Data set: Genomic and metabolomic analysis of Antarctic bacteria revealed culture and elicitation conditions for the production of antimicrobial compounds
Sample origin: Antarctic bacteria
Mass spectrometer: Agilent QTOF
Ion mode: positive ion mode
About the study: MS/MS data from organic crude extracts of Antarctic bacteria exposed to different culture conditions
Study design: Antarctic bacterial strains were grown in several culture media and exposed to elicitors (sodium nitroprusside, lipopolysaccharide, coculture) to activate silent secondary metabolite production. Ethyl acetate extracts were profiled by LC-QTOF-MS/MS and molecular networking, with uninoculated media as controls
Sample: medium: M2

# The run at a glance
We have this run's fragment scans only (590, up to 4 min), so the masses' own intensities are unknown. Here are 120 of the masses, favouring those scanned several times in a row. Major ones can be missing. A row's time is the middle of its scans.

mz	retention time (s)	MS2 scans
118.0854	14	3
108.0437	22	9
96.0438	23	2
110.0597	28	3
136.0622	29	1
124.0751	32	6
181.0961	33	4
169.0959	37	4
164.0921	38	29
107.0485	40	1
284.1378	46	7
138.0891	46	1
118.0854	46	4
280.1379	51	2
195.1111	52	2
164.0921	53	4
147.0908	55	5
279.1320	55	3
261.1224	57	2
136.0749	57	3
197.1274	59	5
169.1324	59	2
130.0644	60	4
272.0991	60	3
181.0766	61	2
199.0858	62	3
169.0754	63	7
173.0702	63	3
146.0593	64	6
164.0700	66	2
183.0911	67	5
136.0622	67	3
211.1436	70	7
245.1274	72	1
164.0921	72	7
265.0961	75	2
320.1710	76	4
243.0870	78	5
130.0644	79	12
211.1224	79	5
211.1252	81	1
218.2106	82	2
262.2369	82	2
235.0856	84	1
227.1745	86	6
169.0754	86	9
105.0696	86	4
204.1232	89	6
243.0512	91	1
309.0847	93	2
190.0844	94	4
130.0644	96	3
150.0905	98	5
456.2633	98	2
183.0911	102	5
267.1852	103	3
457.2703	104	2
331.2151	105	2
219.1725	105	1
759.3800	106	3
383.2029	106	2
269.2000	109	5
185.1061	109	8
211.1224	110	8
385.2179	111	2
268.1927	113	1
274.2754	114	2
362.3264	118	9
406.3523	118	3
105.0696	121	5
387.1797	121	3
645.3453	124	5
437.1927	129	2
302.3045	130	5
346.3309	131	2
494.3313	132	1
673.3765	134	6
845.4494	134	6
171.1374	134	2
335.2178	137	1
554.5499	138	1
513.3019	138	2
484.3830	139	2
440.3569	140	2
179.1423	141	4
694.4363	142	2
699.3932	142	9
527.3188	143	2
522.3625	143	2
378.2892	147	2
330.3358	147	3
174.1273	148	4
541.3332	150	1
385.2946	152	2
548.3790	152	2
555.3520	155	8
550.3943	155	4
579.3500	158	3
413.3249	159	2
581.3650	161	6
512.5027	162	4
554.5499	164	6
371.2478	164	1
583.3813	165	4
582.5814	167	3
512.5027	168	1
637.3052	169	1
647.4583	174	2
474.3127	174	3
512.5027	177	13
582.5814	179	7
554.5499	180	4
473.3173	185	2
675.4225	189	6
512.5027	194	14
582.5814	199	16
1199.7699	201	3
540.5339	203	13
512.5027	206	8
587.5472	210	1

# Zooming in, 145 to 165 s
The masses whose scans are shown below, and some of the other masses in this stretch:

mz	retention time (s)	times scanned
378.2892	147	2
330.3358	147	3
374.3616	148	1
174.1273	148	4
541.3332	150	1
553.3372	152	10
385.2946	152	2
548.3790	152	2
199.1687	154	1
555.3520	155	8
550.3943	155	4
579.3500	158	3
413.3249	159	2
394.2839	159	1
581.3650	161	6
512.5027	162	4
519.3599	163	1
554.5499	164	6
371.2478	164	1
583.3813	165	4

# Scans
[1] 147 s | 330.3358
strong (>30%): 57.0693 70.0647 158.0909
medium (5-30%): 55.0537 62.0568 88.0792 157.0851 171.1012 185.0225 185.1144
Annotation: Composition C20H44NO2+; not identified further. Likely class: Fatty Acyls.
Peaks:
- 57.0693: C4H9+
- 55.0537: C4H7+

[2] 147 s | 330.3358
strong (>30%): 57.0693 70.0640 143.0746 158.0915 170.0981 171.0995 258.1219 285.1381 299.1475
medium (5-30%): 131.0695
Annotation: Best ion formula, uncertain: C20H44NO2+. Much of the strong signal is not assigned to this ion.

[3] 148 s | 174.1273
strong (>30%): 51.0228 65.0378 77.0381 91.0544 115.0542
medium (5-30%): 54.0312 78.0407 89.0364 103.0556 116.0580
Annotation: Composition C12H16N+; not identified further.
Peaks:
- 115.0542: C9H7+ (loss of C3H9N)
- 91.0544: C7H7+ (loss of C5H9N)
- 77.0381: C6H5+ (loss of C6H11N)
- 65.0378: C5H5+ (loss of C7H11N)
- 51.0228: C4H3+ (loss of C8H13N)

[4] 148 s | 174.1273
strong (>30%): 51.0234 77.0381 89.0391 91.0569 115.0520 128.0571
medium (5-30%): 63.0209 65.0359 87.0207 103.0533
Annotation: Composition C12H16N+; not identified further. A better scan would help confirm this. Much of the strong signal is not assigned to this ion.

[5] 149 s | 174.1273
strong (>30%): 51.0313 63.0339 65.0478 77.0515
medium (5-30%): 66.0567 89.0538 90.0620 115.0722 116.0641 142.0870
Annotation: Composition C12H16N+; not identified further. A better scan would help confirm this. Much of the strong signal is not assigned to this ion.

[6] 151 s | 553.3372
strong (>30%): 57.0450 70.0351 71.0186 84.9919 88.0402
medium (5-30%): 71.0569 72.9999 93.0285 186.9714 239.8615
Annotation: Best ion formula, uncertain: C28H50NaO9+. This ion alone may not settle the call. Much of the strong signal is not assigned to this ion.

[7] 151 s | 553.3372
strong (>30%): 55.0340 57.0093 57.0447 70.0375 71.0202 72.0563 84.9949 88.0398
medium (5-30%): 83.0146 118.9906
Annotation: Best ion formula, uncertain: C28H50NaO9+. This ion alone may not settle the call. Much of the strong signal is not assigned to this ion.

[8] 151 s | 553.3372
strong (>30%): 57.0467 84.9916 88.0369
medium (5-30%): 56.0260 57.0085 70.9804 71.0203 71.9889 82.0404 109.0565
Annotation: Best ion formula, uncertain: C28H50NaO9+. This ion alone may not settle the call. Much of the strong signal is not assigned to this ion.

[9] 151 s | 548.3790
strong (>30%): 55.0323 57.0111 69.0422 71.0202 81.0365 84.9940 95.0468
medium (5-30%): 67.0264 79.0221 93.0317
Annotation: Best ion formula, uncertain: C28H54NO9+. A better scan would help confirm this. Much of the strong signal is not assigned to this ion.

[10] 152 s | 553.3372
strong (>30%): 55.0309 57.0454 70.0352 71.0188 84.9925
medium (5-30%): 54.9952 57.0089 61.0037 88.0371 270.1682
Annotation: Best ion formula, uncertain: C28H50NaO9+. This ion alone may not settle the call. Much of the strong signal is not assigned to this ion.

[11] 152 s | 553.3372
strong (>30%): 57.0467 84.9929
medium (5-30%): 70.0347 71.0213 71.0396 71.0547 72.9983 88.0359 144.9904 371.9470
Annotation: Best ion formula, uncertain: C28H50NaO9+. This ion alone may not settle the call. Much of the strong signal is not assigned to this ion.

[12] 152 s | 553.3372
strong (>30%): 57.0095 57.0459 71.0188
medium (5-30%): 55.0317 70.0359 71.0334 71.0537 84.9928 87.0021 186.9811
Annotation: Best ion formula, uncertain: C28H50NaO9+. This ion alone may not settle the call. Much of the strong signal is not assigned to this ion.

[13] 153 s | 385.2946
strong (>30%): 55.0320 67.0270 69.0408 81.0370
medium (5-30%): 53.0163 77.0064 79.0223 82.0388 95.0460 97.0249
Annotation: Best ion formula, uncertain: C20H42NaO5+. This ion alone may not settle the call. Much of the strong signal is not assigned to this ion.

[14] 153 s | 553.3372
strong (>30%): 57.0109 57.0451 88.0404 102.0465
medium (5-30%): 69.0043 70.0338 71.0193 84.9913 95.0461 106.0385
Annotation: Best ion formula, uncertain: C28H50NaO9+. This ion alone may not settle the call. Much of the strong signal is not assigned to this ion.

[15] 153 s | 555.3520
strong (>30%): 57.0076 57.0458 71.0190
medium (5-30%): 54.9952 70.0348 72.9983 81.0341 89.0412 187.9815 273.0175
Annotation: Best ion formula, uncertain: C28H52NaO9+. This ion alone may not settle the call. Much of the strong signal is not assigned to this ion.

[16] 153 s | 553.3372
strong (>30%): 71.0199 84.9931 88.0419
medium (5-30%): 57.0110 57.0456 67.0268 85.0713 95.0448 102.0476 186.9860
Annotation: Best ion formula, uncertain: C28H50NaO9+. This ion alone may not settle the call. Much of the strong signal is not assigned to this ion.

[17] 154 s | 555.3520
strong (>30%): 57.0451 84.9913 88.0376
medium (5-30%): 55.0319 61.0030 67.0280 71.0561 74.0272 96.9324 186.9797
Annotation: Best ion formula, uncertain: C28H52NaO9+. This ion alone may not settle the call. Much of the strong signal is not assigned to this ion.

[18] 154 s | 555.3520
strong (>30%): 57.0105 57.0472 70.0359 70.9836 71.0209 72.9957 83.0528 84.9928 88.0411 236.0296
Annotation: Best ion formula, uncertain: C28H52NaO9+. This ion alone may not settle the call. Much of the strong signal is not assigned to this ion.

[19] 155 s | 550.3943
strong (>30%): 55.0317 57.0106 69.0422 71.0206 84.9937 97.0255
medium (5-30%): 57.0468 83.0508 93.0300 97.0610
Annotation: Composition C28H56NO9+; not identified further. A better scan would help confirm this. Much of the strong signal is not assigned to this ion.

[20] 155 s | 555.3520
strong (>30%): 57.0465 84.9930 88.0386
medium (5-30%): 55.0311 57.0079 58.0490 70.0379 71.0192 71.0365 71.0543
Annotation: Best ion formula, uncertain: C28H52NaO9+. This ion alone may not settle the call. Much of the strong signal is not assigned to this ion.

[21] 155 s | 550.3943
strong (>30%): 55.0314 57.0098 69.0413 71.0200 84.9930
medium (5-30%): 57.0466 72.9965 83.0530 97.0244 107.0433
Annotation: Composition C28H56NO9+; not identified further. A better scan would help confirm this. Much of the strong signal is not assigned to this ion.

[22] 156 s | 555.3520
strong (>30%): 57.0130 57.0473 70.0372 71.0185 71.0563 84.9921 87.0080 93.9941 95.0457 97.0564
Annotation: Best ion formula, uncertain: C28H52NaO9+. This ion alone may not settle the call. Much of the strong signal is not assigned to this ion.

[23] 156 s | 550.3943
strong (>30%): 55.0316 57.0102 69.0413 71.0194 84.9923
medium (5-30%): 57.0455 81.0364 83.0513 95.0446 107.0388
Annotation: Composition C28H56NO9+; not identified further. A better scan would help confirm this. Much of the strong signal is not assigned to this ion.

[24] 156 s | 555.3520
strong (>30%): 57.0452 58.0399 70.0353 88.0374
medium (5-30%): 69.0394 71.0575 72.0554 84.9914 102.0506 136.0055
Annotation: Composition C28H52NaO9+; not identified further. This ion alone may not settle the call. Much of the strong signal is not assigned to this ion.

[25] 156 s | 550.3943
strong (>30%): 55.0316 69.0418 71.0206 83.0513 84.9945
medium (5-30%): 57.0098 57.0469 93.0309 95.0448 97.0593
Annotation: Composition C28H56NO9+; not identified further. A better scan would help confirm this. Much of the strong signal is not assigned to this ion.

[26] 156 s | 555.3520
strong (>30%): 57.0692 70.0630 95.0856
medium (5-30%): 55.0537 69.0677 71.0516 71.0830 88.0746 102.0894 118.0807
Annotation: C28H52NaO9+; most likely C28H52O9 as [M+Na]+. No structure assigned. This ion alone may not settle the call.
Peaks:
- 95.0856: C7H11+
- 57.0692: C4H9+
- 55.0537: C4H7+

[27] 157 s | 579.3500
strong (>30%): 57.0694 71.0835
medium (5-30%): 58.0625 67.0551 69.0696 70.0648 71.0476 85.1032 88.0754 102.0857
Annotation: Low-mass fragments fit 88.0754 C4H10NO+, 70.0648 C4H8N+, 69.0696 C5H9+, 67.0551 C5H7+, 57.0694 C4H9+.

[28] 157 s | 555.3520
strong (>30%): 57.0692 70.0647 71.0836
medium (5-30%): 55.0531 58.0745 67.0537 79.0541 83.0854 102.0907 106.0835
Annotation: Low-mass fragments fit 83.0854 C6H11+, 79.0541 C6H7+, 70.0647 C4H8N+, 57.0692 C4H9+, 55.0531 C4H7+.

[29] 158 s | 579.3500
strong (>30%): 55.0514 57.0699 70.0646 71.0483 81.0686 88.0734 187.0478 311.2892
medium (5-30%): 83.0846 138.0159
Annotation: Low-mass fragments fit 83.0846 C6H11+, 70.0646 C4H8N+, 57.0699 C4H9+.

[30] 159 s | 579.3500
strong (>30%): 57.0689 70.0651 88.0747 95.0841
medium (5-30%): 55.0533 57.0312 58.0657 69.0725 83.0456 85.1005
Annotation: Low-mass fragments fit 88.0747 C4H10NO+, 85.1005 C6H13+, 70.0651 C4H8N+, 58.0657 C3H8N+, 57.0689 C4H9+, 55.0533 C4H7+.

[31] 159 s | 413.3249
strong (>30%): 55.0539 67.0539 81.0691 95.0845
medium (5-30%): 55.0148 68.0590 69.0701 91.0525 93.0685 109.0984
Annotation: C24H45O5+; most likely C24H44O5 as [M+H]+. No structure assigned.
Peaks:
- 95.0845: C7H11+
- 93.0685: C7H9+
- 91.0525: C7H7+
- 81.0691: C6H9+
- 69.0701: C5H9+
- 67.0539: C5H7+
- 55.0539: C4H7+

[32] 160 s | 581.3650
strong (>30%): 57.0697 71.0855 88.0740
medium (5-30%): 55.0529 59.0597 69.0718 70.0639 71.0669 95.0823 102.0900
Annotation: Low-mass fragments fit 88.0740 C4H10NO+, 71.0855 C5H11+, 70.0639 C4H8N+, 59.0597 C2H7N2+, 57.0697 C4H9+, 55.0529 C4H7+.

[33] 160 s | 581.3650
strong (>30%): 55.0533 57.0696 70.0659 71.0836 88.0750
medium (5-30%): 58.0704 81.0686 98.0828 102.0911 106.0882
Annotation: Low-mass fragments fit 88.0750 C4H10NO+, 70.0659 C4H8N+, 57.0696 C4H9+, 55.0533 C4H7+.

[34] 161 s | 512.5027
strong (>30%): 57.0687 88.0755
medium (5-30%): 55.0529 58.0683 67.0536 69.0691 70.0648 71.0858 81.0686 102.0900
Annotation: Formula candidates: C32H66NO3+, score 0.81. If C32H66NO3+: fragments: 102.0900 C5H12NO+, 88.0755 C4H10NO+, 81.0686 C6H9+, 71.0858 C5H11+, 70.0648 C4H8N+, 69.0691 C5H9+, 67.0536 C5H7+, 57.0687 C4H9+, 55.0529 C4H7+.

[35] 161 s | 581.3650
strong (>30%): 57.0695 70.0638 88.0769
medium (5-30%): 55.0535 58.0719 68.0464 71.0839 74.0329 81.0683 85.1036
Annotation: Low-mass fragments fit 88.0769 C4H10NO+, 71.0839 C5H11+, 70.0638 C4H8N+, 57.0695 C4H9+, 55.0535 C4H7+.

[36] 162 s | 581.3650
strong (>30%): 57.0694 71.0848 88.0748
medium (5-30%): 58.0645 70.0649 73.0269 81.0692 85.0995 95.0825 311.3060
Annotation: Low-mass fragments fit 88.0748 C4H10NO+, 85.0995 C6H13+, 73.0269 C3H5O2+, 71.0848 C5H11+, 70.0649 C4H8N+, 58.0645 C3H8N+, 57.0694 C4H9+.

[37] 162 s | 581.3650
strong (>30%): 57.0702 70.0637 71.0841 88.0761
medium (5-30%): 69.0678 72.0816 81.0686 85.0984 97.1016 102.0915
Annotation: Low-mass fragments fit 97.1016 C7H13+, 88.0761 C4H10NO+, 72.0816 C4H10N+, 71.0841 C5H11+, 70.0637 C4H8N+, 57.0702 C4H9+.

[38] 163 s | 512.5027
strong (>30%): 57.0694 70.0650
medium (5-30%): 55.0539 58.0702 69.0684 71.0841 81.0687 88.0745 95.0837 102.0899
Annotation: Formula candidates: C32H66NO3+, score 0.80. If C32H66NO3+: fragment formulas: 102.0899 C5H12NO+, 95.0837 C7H11+, 88.0745 C4H10NO+, 81.0687 C6H9+, 71.0841 C5H11+, 70.0650 C4H8N+, 69.0684 C5H9+, 57.0694 C4H9+, 55.0539 C4H7+.

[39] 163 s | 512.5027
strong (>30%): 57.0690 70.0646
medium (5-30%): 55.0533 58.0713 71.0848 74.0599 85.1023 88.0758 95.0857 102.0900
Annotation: Formula candidates: C32H66NO3+, score 0.81. If C32H66NO3+: assigned product ions: 102.0900 C5H12NO+, 95.0857 C7H11+, 88.0758 C4H10NO+, 85.1023 C6H13+, 74.0599 C3H8NO+, 71.0848 C5H11+, 70.0646 C4H8N+, 57.0690 C4H9+, 55.0533 C4H7+.

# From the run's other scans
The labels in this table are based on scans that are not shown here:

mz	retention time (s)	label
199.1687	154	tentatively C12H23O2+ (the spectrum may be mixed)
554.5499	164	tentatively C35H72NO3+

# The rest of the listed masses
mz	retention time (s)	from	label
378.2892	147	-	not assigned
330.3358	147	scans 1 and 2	C20H44NO2+
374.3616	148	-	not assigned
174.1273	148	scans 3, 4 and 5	C12H16N+
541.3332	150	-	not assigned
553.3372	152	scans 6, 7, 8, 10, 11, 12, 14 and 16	tentatively C28H50NaO9+ (the spectrum may be mixed)
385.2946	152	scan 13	tentatively C20H42NaO5+ (the spectrum may be mixed)
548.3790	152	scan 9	tentatively C28H54NO9+ (the spectrum may be mixed)
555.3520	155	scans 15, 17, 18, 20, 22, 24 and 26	probably C28H52O9 [M+Na]+
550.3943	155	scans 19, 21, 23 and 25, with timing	probably [M+NH4]+ of the molecule that gives 555.3520 (C28H52O9)
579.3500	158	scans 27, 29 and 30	not assigned
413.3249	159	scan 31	probably C24H44O5 [M+H]+
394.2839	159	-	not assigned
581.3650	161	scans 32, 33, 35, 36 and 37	not assigned
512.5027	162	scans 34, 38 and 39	not assigned
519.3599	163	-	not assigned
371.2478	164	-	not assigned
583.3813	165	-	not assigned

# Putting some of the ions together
- At 155 s, 2 masses probably come from one molecule, C28H52O9: 555.3520 [M+Na]+ and 550.3943 [M+NH4]+.